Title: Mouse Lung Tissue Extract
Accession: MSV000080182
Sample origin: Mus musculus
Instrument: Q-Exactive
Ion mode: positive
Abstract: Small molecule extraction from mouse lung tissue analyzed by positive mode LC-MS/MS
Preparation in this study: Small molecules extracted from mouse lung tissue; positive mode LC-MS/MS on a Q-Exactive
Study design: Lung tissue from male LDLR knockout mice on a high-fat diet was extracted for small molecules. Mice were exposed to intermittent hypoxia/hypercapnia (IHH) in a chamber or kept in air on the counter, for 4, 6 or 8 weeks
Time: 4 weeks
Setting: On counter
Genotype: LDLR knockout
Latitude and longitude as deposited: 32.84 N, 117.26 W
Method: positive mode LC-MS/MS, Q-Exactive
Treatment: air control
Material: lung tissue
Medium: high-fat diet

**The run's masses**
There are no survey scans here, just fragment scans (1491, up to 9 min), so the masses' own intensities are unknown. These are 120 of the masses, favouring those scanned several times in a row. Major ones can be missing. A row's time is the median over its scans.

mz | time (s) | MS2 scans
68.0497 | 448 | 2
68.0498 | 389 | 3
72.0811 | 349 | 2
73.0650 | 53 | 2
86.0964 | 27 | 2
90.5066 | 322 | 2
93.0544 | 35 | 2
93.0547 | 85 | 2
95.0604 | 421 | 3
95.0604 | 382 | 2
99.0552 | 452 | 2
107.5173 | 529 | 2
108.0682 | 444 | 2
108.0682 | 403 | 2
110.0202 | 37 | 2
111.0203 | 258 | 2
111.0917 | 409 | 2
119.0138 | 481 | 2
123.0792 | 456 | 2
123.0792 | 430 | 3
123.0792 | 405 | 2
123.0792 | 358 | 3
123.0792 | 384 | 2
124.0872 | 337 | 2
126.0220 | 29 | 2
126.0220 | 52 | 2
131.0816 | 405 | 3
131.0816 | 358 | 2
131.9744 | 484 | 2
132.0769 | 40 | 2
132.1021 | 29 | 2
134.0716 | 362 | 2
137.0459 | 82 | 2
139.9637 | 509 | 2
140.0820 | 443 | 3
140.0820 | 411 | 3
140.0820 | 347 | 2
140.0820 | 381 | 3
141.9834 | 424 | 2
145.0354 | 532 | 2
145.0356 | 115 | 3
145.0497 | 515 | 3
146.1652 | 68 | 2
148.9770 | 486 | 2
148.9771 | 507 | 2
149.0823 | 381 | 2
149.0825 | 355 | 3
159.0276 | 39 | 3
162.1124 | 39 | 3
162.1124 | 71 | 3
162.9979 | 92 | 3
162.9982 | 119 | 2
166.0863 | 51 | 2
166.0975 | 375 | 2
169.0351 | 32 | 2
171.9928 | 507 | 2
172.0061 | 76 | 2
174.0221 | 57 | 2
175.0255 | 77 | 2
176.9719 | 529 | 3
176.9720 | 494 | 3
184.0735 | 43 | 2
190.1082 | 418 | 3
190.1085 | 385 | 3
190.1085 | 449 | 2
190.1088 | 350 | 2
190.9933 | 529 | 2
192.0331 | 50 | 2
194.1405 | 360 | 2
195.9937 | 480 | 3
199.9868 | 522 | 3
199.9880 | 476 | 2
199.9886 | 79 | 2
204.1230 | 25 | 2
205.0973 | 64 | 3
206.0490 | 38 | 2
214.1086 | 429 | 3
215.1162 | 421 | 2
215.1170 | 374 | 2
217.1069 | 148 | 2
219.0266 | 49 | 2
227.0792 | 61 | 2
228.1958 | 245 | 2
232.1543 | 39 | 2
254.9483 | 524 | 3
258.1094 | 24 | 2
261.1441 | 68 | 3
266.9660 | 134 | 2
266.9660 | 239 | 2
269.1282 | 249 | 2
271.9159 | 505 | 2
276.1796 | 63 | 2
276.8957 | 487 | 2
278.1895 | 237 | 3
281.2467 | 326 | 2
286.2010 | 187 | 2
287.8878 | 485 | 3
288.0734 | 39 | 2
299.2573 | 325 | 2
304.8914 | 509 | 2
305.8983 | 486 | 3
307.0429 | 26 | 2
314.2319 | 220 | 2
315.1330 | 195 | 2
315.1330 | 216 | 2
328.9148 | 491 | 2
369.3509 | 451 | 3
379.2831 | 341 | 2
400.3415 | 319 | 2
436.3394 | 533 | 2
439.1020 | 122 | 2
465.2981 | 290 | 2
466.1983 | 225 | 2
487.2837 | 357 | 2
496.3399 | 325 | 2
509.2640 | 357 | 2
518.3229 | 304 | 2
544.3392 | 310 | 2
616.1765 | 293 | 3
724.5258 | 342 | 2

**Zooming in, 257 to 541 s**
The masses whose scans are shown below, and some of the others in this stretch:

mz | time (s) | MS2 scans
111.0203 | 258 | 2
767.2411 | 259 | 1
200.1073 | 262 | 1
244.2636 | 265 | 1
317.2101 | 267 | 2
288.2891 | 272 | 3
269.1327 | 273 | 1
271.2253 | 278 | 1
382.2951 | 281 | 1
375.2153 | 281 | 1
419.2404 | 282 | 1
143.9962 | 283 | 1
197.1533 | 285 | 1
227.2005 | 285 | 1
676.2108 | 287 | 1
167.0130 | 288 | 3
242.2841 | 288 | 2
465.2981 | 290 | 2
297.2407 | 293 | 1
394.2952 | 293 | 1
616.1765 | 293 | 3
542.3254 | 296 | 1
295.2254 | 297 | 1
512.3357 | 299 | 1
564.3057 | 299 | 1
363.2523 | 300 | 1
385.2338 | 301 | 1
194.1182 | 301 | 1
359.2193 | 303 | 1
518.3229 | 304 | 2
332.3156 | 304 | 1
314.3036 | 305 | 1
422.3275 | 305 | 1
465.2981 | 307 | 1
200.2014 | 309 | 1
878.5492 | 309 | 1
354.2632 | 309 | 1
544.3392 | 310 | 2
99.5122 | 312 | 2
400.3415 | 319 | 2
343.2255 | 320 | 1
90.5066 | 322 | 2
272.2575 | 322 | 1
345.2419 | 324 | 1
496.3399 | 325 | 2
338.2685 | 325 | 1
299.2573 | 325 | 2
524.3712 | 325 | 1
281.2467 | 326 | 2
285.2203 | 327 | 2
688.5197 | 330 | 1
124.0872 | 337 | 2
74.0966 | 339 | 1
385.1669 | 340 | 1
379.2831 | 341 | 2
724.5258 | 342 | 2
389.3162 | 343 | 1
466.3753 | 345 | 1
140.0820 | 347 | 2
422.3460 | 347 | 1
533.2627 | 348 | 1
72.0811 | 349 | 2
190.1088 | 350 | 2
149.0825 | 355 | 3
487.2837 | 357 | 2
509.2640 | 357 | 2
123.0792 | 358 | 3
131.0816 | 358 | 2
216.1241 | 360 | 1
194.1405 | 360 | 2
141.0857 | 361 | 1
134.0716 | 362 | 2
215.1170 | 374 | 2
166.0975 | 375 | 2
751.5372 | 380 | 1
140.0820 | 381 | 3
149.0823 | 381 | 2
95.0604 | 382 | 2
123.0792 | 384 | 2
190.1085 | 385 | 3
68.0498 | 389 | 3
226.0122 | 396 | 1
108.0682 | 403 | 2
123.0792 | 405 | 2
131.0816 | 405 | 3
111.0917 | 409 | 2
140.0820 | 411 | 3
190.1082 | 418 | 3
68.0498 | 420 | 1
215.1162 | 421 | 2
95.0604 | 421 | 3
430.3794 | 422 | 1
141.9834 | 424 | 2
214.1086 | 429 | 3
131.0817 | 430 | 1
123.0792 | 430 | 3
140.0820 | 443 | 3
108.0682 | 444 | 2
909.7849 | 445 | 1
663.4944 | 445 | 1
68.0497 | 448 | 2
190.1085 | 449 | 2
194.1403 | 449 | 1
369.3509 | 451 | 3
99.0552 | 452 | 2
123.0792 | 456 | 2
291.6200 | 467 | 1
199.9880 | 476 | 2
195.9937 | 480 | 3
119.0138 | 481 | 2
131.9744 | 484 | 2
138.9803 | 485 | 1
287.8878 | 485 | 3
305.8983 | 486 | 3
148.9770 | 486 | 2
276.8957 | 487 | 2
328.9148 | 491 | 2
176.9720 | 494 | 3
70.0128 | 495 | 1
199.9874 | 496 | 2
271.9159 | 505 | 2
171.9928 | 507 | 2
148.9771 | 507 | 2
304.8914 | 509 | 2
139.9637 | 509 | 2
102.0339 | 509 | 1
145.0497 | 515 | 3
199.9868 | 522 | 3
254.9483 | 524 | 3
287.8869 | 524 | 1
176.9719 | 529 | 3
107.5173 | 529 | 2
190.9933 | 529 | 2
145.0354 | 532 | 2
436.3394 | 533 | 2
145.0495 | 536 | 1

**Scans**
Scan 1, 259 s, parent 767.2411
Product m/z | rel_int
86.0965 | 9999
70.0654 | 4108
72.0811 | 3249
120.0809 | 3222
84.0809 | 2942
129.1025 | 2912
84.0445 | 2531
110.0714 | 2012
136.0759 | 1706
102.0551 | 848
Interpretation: Low-mass fragments fit 120.0809 C8H10N+, 102.0551 C4H8NO2+, 86.0965 C5H12N+, 84.0809 C5H10N+, 84.0445 C4H6NO+, 72.0811 C4H10N+, 70.0654 C4H8N+.

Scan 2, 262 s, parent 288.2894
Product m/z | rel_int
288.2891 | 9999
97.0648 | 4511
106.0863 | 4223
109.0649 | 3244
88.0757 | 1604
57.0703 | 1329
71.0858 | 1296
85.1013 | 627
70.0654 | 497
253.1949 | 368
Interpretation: Composition C17H38NO2+; not identified further. Class: Fatty Acyls.
Peak formulas, by exact mass: 57.0703 C4H9+; 71.0858 C5H11+; 85.1013 C6H13+; 97.0648 C6H9O+; 288.2891 precursor

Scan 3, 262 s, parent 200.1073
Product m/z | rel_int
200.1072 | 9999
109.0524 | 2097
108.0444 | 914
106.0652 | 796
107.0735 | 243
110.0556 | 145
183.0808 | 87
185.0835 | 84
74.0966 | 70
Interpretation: Likely formula C13H13NO ([M+H]+, ion C13H14NO+).
Peak formulas, by exact mass: 106.0652 C7H8N+ (loss of C6H6O); 107.0735 C7H9N+•; 108.0444 C6H6NO+ (loss of C7H8); 109.0524 C6H7NO+•; 183.0808 C13H11O+ (loss of NH3); 200.1072 precursor

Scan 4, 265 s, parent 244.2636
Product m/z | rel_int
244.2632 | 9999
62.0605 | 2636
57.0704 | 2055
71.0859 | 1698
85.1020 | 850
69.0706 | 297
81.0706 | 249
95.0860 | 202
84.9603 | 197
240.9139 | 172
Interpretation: Likely formula C15H33NO ([M+H]+, ion C15H34NO+).
Ranked candidates for C15H33NO [M+H]+: 2-(tridecan-2-ylamino)ethanol, CCCCCCCCCCCC(C)NCCO 15%; not listed 85%
Peak formulas, by exact mass: 57.0704 C4H9+; 62.0605 C2H8NO+; 69.0706 C5H9+; 71.0859 C5H11+; 81.0706 C6H9+; 85.1020 C6H13+; 95.0860 C7H11+; 244.2632 precursor

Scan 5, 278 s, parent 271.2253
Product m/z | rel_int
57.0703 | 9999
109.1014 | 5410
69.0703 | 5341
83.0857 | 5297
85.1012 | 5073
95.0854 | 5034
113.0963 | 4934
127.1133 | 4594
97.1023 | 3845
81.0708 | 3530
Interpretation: Likely formula C16H30O3 ([M+H]+, ion C16H31O3+).
Peak formulas, by exact mass: 57.0703 C4H9+; 69.0703 C5H9+; 81.0708 C6H9+; 83.0857 C6H11+; 85.1012 C6H13+; 95.0854 C7H11+; 97.1023 C7H13+; 109.1014 C8H13+; 113.0963 C7H13O+

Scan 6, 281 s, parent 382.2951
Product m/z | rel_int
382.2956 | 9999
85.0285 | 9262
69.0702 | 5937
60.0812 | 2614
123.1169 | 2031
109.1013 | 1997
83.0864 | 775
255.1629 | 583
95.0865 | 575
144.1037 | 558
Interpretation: Composition C22H40NO4+; not identified further.
Peak formulas, by exact mass: 60.0812 C3H10N+; 69.0702 C5H9+; 83.0864 C6H11+; 85.0285 C4H5O2+; 95.0865 C7H11+; 109.1013 C8H13+; 123.1169 C9H15+; 382.2956 precursor

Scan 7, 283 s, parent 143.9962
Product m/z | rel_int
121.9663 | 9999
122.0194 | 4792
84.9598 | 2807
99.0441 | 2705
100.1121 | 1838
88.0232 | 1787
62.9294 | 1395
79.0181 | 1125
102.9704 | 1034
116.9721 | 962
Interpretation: Low-mass fragments fit 79.0181 C5H3O+.

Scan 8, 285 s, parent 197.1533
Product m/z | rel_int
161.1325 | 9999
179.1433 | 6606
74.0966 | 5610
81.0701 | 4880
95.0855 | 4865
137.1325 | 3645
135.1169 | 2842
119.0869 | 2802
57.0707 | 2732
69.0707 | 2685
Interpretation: Composition C12H21O2+; not identified further.
Peak formulas, by exact mass: 57.0707 C4H9+; 69.0707 C5H9+; 81.0701 C6H9+; 95.0855 C7H11+; 135.1169 C10H15+ (loss of C2H6O2); 137.1325 C10H17+ (loss of C2H4O2); 161.1325 C12H17+ (loss of 2 H2O); 179.1433 C12H19O+ (loss of H2O)

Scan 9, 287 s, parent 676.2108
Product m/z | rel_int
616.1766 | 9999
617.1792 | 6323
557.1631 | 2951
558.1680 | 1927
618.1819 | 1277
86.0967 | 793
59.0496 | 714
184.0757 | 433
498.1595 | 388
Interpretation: Low-mass fragments fit 86.0967 C5H12N+, 59.0496 C3H7O+.

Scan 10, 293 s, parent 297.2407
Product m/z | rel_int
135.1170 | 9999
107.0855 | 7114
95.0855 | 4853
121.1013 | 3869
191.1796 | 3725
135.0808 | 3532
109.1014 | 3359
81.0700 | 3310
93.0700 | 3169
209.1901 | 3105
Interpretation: Composition C18H33O3+; not identified further.
Peak formulas, by exact mass: 81.0700 C6H9+; 93.0700 C7H9+; 95.0855 C7H11+; 107.0855 C8H11+; 109.1014 C8H13+; 121.1013 C9H13+; 135.0808 C9H11O+; 135.1170 C10H15+; 191.1796 C14H23+; 209.1901 C14H25O+ (loss of C4H8O2)

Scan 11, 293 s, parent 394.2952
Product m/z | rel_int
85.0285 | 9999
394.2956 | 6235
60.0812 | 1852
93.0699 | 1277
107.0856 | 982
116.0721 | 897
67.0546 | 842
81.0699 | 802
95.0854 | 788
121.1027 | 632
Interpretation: Composition C23H40NO4+; not identified further.
Peak formulas, by exact mass: 60.0812 C3H10N+; 67.0546 C5H7+; 81.0699 C6H9+; 85.0285 C4H5O2+; 93.0699 C7H9+; 95.0854 C7H11+; 107.0856 C8H11+; 394.2956 precursor

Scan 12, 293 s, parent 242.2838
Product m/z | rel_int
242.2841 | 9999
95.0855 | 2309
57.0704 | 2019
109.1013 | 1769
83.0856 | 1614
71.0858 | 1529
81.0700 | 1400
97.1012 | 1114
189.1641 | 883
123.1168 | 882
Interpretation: Composition C16H36N+; not identified further.

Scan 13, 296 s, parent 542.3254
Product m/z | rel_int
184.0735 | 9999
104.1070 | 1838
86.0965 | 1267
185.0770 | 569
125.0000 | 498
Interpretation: Lipid: LPC 20:5 (C28H48NO7P, [M+H]+). The chain is known only by its carbons and double bonds.
Peak formulas, by exact mass: 86.0965 C5H12N+; 104.1070 C5H14NO+; 125.0000 C2H6O4P+; 184.0735 C5H15NO4P+

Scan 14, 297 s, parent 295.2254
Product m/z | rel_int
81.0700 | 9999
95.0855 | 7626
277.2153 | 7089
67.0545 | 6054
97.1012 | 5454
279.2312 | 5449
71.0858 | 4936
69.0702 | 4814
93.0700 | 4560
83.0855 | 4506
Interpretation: Composition C18H31O3+; not identified further.
Peak formulas, by exact mass: 67.0545 C5H7+; 69.0702 C5H9+; 71.0858 C5H11+; 81.0700 C6H9+; 83.0855 C6H11+; 93.0700 C7H9+; 95.0855 C7H11+; 97.1012 C7H13+; 277.2153 C18H29O2+ (loss of H2O)

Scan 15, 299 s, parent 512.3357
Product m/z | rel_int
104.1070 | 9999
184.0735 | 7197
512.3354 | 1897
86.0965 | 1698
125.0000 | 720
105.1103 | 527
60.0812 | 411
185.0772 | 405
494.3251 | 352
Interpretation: A weak lead: LPC 16:0;O, C24H50NO8P, [M+H]+.
Peak formulas, by exact mass: 60.0812 C3H10N+; 86.0965 C5H12N+; 104.1070 C5H14NO+; 125.0000 C2H6O4P+; 184.0735 C5H15NO4P+; 512.3354 precursor

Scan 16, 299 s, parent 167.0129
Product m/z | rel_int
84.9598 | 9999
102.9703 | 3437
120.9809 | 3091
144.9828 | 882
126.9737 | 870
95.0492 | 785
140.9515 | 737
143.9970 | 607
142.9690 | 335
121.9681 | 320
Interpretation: Likely inorganic or metal-containing ion.

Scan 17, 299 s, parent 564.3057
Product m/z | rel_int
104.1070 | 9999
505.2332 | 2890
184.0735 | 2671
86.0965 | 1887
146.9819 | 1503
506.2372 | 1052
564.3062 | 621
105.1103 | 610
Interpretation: Elutes with scan 13, and the two masses fit one molecule, C28H48NO7P, as [M+H]+ there and [M+Na]+ here. A weak lead: LPC 20:5, C28H48NO7P, [M+Na]+.
Peak formulas, by exact mass: 86.0965 C5H12N+; 104.1070 C5H14NO+; 146.9819 C2H5NaO4P+; 505.2332 C25H39NaO7P+ (loss of C3H9N); 564.3062 precursor

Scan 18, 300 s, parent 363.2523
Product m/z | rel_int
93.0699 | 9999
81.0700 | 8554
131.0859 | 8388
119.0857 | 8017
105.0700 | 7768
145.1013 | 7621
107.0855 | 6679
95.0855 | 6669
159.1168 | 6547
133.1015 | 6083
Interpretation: Likely formula C22H34O4 ([M+H]+, ion C22H35O4+).
Peak formulas, by exact mass: 81.0700 C6H9+; 93.0699 C7H9+; 95.0855 C7H11+; 105.0700 C8H9+; 107.0855 C8H11+; 119.0857 C9H11+; 131.0859 C10H11+; 133.1015 C10H13+; 145.1013 C11H13+; 159.1168 C12H15+

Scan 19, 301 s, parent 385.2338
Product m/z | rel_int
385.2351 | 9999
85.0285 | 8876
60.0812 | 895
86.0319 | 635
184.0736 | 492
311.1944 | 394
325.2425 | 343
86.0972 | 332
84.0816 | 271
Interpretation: Appears at about the same time as scan 18, and the two masses fit one molecule, C22H34O4, as [M+H]+ there and [M+Na]+ here. So this ion is probably C22H34NaO4+.
Peak formulas, by exact mass: 85.0285 C4H5O2+; 385.2351 precursor

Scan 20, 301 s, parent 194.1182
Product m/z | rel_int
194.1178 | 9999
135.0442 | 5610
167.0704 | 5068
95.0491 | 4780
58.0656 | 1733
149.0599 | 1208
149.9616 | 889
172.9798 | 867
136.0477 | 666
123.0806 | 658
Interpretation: Likely formula C11H15NO2 ([M+H]+, ion C11H16NO2+).
Peak formulas, by exact mass: 58.0656 C3H8N+; 95.0491 C6H7O+ (loss of C5H9NO); 123.0806 C8H11O+ (loss of C3H5NO); 135.0442 C8H7O2+ (loss of C3H9N); 149.0599 C9H9O2+ (loss of C2H7N); 194.1178 precursor

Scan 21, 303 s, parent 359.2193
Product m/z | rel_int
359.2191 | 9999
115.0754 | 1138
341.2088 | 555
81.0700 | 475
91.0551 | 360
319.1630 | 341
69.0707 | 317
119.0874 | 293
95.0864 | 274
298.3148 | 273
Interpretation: Likely formula C20H32O4 ([M+Na]+, ion C20H32NaO4+).
Ranked candidates for C20H32O4 [M+Na]+: Prostaglandin A1, CCCCCC(O)C=CC1C=CC(=O)C1CCCCCCC(=O)O 13%; not listed 87%
Peak formulas, by exact mass: 69.0707 C5H9+; 81.0700 C6H9+; 91.0551 C7H7+; 95.0864 C7H11+; 115.0754 C6H11O2+; 341.2088 C20H30NaO3+ (loss of H2O); 359.2191 precursor

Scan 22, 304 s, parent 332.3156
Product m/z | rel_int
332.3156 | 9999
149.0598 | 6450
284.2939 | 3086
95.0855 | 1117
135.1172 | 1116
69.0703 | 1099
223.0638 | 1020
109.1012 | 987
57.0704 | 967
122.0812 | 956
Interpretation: Ion formula probably C19H42NO3+. A better scan would help confirm this.
Ranked candidates for C19H42NO3 [M]+: CCCCCCCCCCCCCCC[N+](O)(CCO)CCO (in silico) 10%; not listed 90%
Peak formulas, by exact mass: 57.0704 C4H9+; 69.0703 C5H9+; 95.0855 C7H11+; 109.1012 C8H13+; 122.0812 C4H12NO3+; 135.1172 C10H15+; 284.2939 C18H38NO+ (loss of CH4O2); 332.3156 precursor

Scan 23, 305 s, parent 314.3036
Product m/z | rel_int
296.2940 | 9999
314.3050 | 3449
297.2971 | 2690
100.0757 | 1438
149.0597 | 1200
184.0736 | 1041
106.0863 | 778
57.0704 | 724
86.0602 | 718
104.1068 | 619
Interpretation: Likely formula C19H39NO2 ([M+H]+, ion C19H40NO2+).
Peak formulas, by exact mass: 57.0704 C4H9+; 86.0602 C4H8NO+; 100.0757 C5H10NO+; 104.1068 C5H14NO+; 106.0863 C4H12NO2+; 296.2940 C19H38NO+ (loss of H2O); 314.3050 precursor

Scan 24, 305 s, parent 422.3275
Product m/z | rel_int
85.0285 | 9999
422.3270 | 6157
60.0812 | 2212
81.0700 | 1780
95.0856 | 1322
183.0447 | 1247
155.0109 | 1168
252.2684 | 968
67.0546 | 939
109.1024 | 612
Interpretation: Composition C25H44NO4+; not identified further. Class: Fatty Acyls.
Peak formulas, by exact mass: 60.0812 C3H10N+; 67.0546 C5H7+; 81.0700 C6H9+; 85.0285 C4H5O2+; 95.0856 C7H11+; 252.2684 C17H34N+; 422.3270 precursor

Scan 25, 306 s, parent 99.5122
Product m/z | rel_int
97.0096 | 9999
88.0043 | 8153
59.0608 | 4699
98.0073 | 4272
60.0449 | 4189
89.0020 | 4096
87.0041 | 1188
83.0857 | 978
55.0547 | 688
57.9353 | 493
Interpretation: No confident match or formula.

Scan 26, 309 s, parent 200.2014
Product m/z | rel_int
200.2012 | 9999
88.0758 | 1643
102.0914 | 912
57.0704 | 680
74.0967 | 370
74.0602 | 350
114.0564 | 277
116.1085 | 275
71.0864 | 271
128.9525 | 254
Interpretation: Likely formula C12H25NO ([M+H]+, ion C12H26NO+).
Ranked candidates for C12H25NO [M+H]+: Dodecanamide, CCCCCCCCCCCC(N)=O 38%; N,N-Dimethyldecanamide, CCCCCCCCCC(=O)N(C)C 6%; not listed 56%
Peak formulas, by exact mass: 57.0704 C4H9+; 71.0864 C5H11+; 74.0602 C3H8NO+; 74.0967 C4H12N+; 88.0758 C4H10NO+; 102.0914 C5H12NO+ (loss of C7H14); 200.2012 precursor

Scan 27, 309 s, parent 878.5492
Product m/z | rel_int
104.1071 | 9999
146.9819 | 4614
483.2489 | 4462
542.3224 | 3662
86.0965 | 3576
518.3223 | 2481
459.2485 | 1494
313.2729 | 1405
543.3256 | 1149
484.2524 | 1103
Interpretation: Low-mass fragments fit 104.1071 C5H14NO+, 86.0965 C5H12N+.

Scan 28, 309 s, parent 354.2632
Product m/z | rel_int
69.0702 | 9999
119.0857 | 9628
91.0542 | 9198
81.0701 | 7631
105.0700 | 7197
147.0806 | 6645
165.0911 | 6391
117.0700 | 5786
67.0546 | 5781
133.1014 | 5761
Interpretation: Formula C20H32O4, ion [M+NH4]+. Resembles 14-hydroxy-14-(hydroxymethyl)-5,9-dimethyltetracyclo[11.2.1.0,.0,]hexadecane-5-carboxylic acid (CC1(C(=O)O)CCCC2(C)C3CCC4CC3(CCC12)CC4(O)CO) but not peak for peak; possibly an isomer.
Peak formulas, by exact mass: 67.0546 C5H7+; 69.0702 C5H9+; 81.0701 C6H9+; 91.0542 C7H7+; 105.0700 C8H9+; 117.0700 C9H9+; 119.0857 C9H11+; 133.1014 C10H13+

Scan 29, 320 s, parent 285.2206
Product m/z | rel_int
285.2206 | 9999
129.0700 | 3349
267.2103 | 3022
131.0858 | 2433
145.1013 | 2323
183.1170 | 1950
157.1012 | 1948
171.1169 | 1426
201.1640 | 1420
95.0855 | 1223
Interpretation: Composition C20H29O+; not identified further.
Peak formulas, by exact mass: 95.0855 C7H11+; 129.0700 C10H9+; 131.0858 C10H11+; 145.1013 C11H13+; 157.1012 C12H13+; 171.1169 C13H15+; 183.1170 C14H15+; 201.1640 C15H21+ (loss of C5H8O); 267.2103 C20H27+ (loss of H2O); 285.2206 precursor

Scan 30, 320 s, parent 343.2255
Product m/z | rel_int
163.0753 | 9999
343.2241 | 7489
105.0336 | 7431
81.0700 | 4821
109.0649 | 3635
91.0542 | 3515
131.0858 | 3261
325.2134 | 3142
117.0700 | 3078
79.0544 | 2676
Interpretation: Level 3: related to the [M+Na]+ ion of 14-(hydroxymethyl)-5,9-dimethyltetracyclo[11.2.1.0,.0,]hexadecan-5-ol, CC1(O)CCCC2(C)C1CCC13CC(CO)C(CCC12)C3, with +CO (+27.9949 Da). Formula C20H32O3, [M+Na]+. The link is tentative.
Peak formulas, by exact mass: 79.0544 C6H7+; 81.0700 C6H9+; 91.0542 C7H7+; 109.0649 C7H9O+; 117.0700 C9H9+; 131.0858 C10H11+; 163.0753 C10H11O2+; 343.2241 precursor

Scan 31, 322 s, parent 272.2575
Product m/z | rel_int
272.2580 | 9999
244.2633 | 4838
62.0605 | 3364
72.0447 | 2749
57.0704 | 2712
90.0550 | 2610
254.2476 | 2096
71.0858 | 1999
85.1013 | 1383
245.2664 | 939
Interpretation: [M+H]+ of NAE 14:0, C16H33NO2 (rule-based lipid annotation).
Peak formulas, by exact mass: 57.0704 C4H9+; 62.0605 C2H8NO+; 71.0858 C5H11+; 72.0447 C3H6NO+; 85.1013 C6H13+; 90.0550 C3H8NO2+; 244.2633 C15H34NO+ (loss of CO); 254.2476 C16H32NO+ (loss of H2O); 272.2580 precursor

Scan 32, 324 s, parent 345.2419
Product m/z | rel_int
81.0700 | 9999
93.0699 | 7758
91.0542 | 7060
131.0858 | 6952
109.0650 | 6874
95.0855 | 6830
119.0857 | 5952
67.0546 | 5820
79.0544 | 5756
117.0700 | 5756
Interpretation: [M+H]+ of C22H32O3. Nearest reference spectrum Testosterone propionate, CCC(=O)OC1CCC2C3CCC4=CC(=O)CCC4(C)C3CCC12C; the fit is partial, so an isomer is as likely. Ambiguous: Stenbolone acetate (CC(=O)OC1CCC2C3CCC4CC(=O)C(C)=CC4(C)C3CCC12C) fits too.
Peak formulas, by exact mass: 67.0546 C5H7+; 79.0544 C6H7+; 81.0700 C6H9+; 91.0542 C7H7+; 93.0699 C7H9+; 95.0855 C7H11+; 109.0650 C7H9O+; 117.0700 C9H9+; 119.0857 C9H11+; 131.0858 C10H11+

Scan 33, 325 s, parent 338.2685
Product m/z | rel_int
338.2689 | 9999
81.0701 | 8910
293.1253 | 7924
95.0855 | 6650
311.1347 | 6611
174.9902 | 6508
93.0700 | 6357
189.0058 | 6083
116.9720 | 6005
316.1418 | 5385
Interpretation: Appears at about the same time as scan 30, and together they fit one molecule, C20H32O3, as [M+Na]+ there and [M+NH4]+ here. So this ion is probably C20H36NO3+.
Peak formulas, by exact mass: 81.0701 C6H9+; 93.0700 C7H9+; 95.0855 C7H11+; 338.2689 precursor

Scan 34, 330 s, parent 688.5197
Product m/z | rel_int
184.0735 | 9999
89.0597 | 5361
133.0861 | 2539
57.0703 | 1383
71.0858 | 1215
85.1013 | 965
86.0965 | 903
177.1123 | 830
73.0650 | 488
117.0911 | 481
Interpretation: Low-mass fragments fit 89.0597 C4H9O2+, 86.0965 C5H12N+, 85.1013 C6H13+, 71.0858 C5H11+, 57.0703 C4H9+.

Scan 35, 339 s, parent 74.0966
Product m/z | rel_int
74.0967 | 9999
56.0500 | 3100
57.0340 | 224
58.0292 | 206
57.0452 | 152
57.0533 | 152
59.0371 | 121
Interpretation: Ion formula probably C4H12N+.

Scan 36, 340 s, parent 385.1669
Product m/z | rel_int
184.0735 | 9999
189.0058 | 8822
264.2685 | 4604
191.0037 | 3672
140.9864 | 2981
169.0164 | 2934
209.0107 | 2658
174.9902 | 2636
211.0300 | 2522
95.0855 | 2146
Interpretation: Low-mass fragments fit 95.0855 C7H11+.

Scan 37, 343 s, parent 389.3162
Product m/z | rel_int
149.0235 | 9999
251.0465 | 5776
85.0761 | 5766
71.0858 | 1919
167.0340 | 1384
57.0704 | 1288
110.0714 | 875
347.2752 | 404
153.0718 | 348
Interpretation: Low-mass fragments fit 85.0761 C4H9N2+, 71.0858 C5H11+, 57.0704 C4H9+.

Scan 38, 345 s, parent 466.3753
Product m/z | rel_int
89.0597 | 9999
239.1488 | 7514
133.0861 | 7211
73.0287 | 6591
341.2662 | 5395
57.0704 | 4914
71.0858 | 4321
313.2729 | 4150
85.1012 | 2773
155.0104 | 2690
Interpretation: Ranked ion formulas (unconfirmed): C24H52NO7+ 0.11. Low-mass fragments fit 89.0597 C4H9O2+, 85.1012 C6H13+, 73.0287 C3H5O2+, 71.0858 C5H11+, 57.0704 C4H9+.

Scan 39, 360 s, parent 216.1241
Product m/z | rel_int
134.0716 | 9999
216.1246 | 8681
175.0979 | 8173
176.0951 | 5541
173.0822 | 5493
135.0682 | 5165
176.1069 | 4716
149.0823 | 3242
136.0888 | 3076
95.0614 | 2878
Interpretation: Ion formula probably C11H14N5+. This spectrum alone may not be enough to confirm it.

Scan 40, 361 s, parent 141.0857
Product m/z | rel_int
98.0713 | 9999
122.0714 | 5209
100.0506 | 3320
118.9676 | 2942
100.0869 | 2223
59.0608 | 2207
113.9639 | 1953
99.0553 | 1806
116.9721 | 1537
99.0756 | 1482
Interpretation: Likely formula C6H9N3O ([M+H]+, ion C6H10N3O+). The selected precursor is its M+1 isotope peak.

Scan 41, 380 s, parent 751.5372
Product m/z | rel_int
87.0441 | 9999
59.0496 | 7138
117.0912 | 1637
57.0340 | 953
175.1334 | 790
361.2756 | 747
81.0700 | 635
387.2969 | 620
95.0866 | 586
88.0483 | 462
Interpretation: Low-mass fragments fit 95.0866 C7H11+, 87.0441 C4H7O2+, 81.0700 C6H9+, 59.0496 C3H7O+, 57.0340 C3H5O+.

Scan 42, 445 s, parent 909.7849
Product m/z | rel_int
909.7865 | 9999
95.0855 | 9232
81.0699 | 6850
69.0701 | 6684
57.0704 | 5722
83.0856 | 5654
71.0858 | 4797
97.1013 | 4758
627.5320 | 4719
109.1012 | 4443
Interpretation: Ion formula probably C57H106NaO6+.
Peak formulas, by exact mass: 57.0704 C4H9+; 69.0701 C5H9+; 71.0858 C5H11+; 81.0699 C6H9+; 83.0856 C6H11+; 95.0855 C7H11+; 97.1013 C7H13+; 109.1012 C8H13+; 909.7865 precursor

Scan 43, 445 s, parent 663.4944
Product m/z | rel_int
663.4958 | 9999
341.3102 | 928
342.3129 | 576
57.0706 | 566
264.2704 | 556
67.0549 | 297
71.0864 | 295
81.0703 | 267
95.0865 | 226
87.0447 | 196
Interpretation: Low-mass fragments fit 95.0865 C7H11+, 87.0447 C4H7O2+, 81.0703 C6H9+, 71.0864 C5H11+, 67.0549 C5H7+, 57.0706 C4H9+.

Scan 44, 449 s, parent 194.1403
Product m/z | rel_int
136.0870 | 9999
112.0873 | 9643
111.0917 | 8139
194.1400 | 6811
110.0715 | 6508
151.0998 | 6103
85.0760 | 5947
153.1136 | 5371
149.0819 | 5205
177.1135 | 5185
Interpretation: Ion formula probably C9H16N5+.
Peak formulas, by exact mass: 85.0760 C4H9N2+; 110.0715 C5H8N3+ (loss of C4H8N2); 111.0917 C6H11N2+ (loss of C3H5N3); 112.0873 C5H10N3+ (loss of C4H6N2); 136.0870 C7H10N3+ (loss of C2H6N2); 149.0819 C7H9N4+ (loss of C2H7N); 153.1136 C7H13N4+ (loss of C2H3N); 194.1400 precursor

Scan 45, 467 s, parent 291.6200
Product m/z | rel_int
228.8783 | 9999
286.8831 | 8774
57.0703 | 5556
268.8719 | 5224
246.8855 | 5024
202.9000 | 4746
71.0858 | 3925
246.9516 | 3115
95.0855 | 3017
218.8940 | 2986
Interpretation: Likely inorganic or metal-containing ion.

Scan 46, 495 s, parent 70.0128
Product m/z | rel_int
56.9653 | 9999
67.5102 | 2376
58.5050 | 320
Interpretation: Likely inorganic or metal-containing ion.

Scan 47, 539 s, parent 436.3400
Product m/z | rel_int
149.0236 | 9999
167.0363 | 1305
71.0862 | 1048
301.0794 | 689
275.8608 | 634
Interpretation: Likely formula C26H42O4 ([M+NH4]+, ion C26H46NO4+). Class: Benzene and substituted derivatives.
Ranked candidates for C26H42O4 [M+NH4]+: Dinonyl phthalate, CCCCCCCCCOC(=O)c1ccccc1C(=O)OCCCCCCCCC 11%; Octyl decyl phthalate, CCCCCCCCCCOC(=O)c1ccccc1C(=O)OCCCCCCCC 5%; 1-O-heptyl 2-O-undecyl benzene-1,2-dicarboxylate, CCCCCCCCCCCOC(=O)c1ccccc1C(=O)OCCCCCCC 4%; bis(2-ethylheptyl) benzene-1,2-dicarboxylate, CCCCCC(CC)COC(=O)c1ccccc1C(=O)OCC(CC)CCCCC 3%; not listed 77%
Peak formulas, by exact mass: 71.0862 C5H11+; 149.0236 C8H5O3+

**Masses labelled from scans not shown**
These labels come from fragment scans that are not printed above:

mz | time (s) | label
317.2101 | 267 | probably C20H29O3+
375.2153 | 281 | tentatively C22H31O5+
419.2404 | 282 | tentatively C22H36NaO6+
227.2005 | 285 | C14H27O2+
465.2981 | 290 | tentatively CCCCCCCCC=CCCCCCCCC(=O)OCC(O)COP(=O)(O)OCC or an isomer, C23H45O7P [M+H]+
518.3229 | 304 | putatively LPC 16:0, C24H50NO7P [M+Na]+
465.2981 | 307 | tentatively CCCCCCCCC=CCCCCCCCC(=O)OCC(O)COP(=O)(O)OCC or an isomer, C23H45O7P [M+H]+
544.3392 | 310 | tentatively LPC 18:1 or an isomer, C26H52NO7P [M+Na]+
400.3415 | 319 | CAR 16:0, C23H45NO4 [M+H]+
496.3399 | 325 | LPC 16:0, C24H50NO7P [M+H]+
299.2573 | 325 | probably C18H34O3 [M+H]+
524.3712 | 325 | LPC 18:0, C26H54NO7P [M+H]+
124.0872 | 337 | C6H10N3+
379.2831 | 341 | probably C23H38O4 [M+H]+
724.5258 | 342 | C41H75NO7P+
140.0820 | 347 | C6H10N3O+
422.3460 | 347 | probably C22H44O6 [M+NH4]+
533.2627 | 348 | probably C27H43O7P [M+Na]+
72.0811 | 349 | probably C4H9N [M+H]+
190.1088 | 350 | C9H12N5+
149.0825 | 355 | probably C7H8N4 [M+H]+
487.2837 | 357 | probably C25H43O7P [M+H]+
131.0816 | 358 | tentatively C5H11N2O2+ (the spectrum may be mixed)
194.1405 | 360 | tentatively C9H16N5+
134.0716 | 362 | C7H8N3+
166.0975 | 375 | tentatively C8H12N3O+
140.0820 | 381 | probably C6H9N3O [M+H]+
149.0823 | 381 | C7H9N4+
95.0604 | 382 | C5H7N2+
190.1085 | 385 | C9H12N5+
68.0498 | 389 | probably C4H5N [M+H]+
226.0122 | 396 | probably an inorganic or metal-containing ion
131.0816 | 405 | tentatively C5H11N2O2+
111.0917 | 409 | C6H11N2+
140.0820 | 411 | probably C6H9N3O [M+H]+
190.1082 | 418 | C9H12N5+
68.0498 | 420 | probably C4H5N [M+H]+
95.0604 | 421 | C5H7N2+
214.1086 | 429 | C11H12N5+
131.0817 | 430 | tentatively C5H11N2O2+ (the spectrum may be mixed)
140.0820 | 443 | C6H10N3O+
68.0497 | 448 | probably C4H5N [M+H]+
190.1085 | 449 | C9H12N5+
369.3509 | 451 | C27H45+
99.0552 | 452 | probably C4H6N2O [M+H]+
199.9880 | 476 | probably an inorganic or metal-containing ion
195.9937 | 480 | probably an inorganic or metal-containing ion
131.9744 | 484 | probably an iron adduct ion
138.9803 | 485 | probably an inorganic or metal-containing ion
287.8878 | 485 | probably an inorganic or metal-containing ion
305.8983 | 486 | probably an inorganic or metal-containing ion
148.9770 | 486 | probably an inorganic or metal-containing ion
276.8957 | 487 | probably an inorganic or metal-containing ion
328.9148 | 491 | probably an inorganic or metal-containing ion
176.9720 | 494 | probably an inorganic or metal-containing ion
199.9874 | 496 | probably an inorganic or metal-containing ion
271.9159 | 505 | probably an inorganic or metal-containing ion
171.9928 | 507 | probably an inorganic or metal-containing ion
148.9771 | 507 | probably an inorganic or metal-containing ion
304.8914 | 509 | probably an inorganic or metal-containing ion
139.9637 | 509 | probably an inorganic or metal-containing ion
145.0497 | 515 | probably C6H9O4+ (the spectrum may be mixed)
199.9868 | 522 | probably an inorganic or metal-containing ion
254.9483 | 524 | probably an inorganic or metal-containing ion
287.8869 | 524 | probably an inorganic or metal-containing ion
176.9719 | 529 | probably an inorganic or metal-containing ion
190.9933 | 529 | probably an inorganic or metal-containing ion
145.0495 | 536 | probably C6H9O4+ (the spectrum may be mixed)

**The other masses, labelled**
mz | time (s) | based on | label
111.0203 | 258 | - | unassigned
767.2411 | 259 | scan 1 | unassigned
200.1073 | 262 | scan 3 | probably C13H13NO [M+H]+
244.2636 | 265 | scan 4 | probably C15H33NO [M+H]+
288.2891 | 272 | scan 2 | C17H38NO2+
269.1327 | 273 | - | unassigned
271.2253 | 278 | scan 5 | probably C16H30O3 [M+H]+
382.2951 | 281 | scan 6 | C22H40NO4+
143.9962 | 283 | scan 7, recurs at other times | unassigned (perhaps background, or a peak's tail)
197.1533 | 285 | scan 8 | C12H21O2+
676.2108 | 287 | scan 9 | unassigned
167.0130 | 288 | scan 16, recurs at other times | probably an inorganic or metal-containing ion (perhaps background, or a peak's tail)
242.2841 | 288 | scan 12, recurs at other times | probably C16H36N+ (perhaps background, or a peak's tail)
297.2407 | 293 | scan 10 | C18H33O3+
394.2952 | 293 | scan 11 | C23H40NO4+
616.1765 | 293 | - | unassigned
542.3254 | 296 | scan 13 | LPC 20:5, C28H48NO7P [M+H]+
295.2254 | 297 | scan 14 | C18H31O3+
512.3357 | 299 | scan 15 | tentatively LPC 16:0;O, C24H50NO8P [M+H]+
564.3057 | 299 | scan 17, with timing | probably [M+Na]+ of the molecule that gives 542.3254 (LPC 20:5)
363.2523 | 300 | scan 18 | probably C22H34O4 [M+H]+
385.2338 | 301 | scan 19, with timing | probably [M+Na]+ of the molecule that gives 363.2523 (C22H34O4)
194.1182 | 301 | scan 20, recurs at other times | probably C11H15NO2 [M+H]+ (perhaps background, or a peak's tail)
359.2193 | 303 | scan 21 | probably C20H32O4 [M+Na]+
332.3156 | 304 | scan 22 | tentatively C19H42NO3+
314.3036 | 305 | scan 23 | probably C19H39NO2 [M+H]+
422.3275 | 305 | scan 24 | C25H44NO4+
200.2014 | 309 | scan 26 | probably C12H25NO [M+H]+
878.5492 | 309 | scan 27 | unassigned
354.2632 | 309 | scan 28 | tentatively 14-hydroxy-14-(hydroxymethyl)-5,9-dimethyltetracyclo[11.2.1.0,.0,]hexadecane-5-carboxylic acid or an isomer, C20H32O4 [M+NH4]+
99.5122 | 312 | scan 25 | unassigned
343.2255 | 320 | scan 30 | probably C20H32O3 [M+Na]+
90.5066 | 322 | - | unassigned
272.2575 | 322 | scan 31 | NAE 14:0, C16H33NO2 [M+H]+
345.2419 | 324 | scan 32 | tentatively Testosterone propionate or an isomer, C22H32O3 [M+H]+
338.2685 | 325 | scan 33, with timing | probably [M+NH4]+ of the molecule that gives 343.2255 (C20H32O3)
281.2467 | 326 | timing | probably [M+H-H2O]+ of the molecule that gives 299.2573 (C18H34O3)
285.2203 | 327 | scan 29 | C20H29O+
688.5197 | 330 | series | probably a PEG-type polymer or detergent, one of a series with steps of C2H4O
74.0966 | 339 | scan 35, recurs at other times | tentatively C4H12N+ (perhaps background, or a peak's tail)
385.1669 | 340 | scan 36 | unassigned
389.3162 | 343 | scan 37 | unassigned
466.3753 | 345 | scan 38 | unassigned
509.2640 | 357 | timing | probably [M+Na]+ of the molecule that gives 487.2837 (C25H43O7P)
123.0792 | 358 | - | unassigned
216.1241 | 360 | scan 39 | tentatively C11H14N5+
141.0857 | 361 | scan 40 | perhaps an isotope peak of C6H10N3O+
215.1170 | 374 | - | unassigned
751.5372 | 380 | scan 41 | unassigned
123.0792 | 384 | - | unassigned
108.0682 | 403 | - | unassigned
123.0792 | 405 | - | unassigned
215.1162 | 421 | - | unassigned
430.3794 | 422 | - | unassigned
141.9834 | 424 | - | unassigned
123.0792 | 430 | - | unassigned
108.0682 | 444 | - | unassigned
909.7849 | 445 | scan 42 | tentatively C57H106NaO6+
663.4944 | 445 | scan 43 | unassigned
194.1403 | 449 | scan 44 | tentatively C9H16N5+
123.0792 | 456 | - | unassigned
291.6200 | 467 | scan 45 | probably an inorganic or metal-containing ion
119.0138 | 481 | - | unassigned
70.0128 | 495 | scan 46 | probably an inorganic or metal-containing ion
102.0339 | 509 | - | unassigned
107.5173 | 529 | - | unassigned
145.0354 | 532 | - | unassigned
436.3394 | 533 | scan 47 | probably C26H42O4 [M+NH4]+

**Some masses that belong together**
- At 296 s, 2 masses probably come from one molecule, LPC 20:5 (C28H48NO7P): 542.3254 [M+H]+ and 564.3057 [M+Na]+.
- At 300 s, 2 masses probably come from one molecule, C22H34O4: 363.2523 [M+H]+ and 385.2338 [M+Na]+.
- At 320 s, 2 masses probably come from one molecule, C20H32O3: 343.2255 [M+Na]+ and 338.2685 [M+NH4]+.
- At 325 s, 2 masses probably come from one molecule, C18H34O3: 299.2573 [M+H]+ and 281.2467 [M+H-H2O]+.
- At 357 s, 2 masses probably come from one molecule, C25H43O7P: 487.2837 [M+H]+ and 509.2640 [M+Na]+.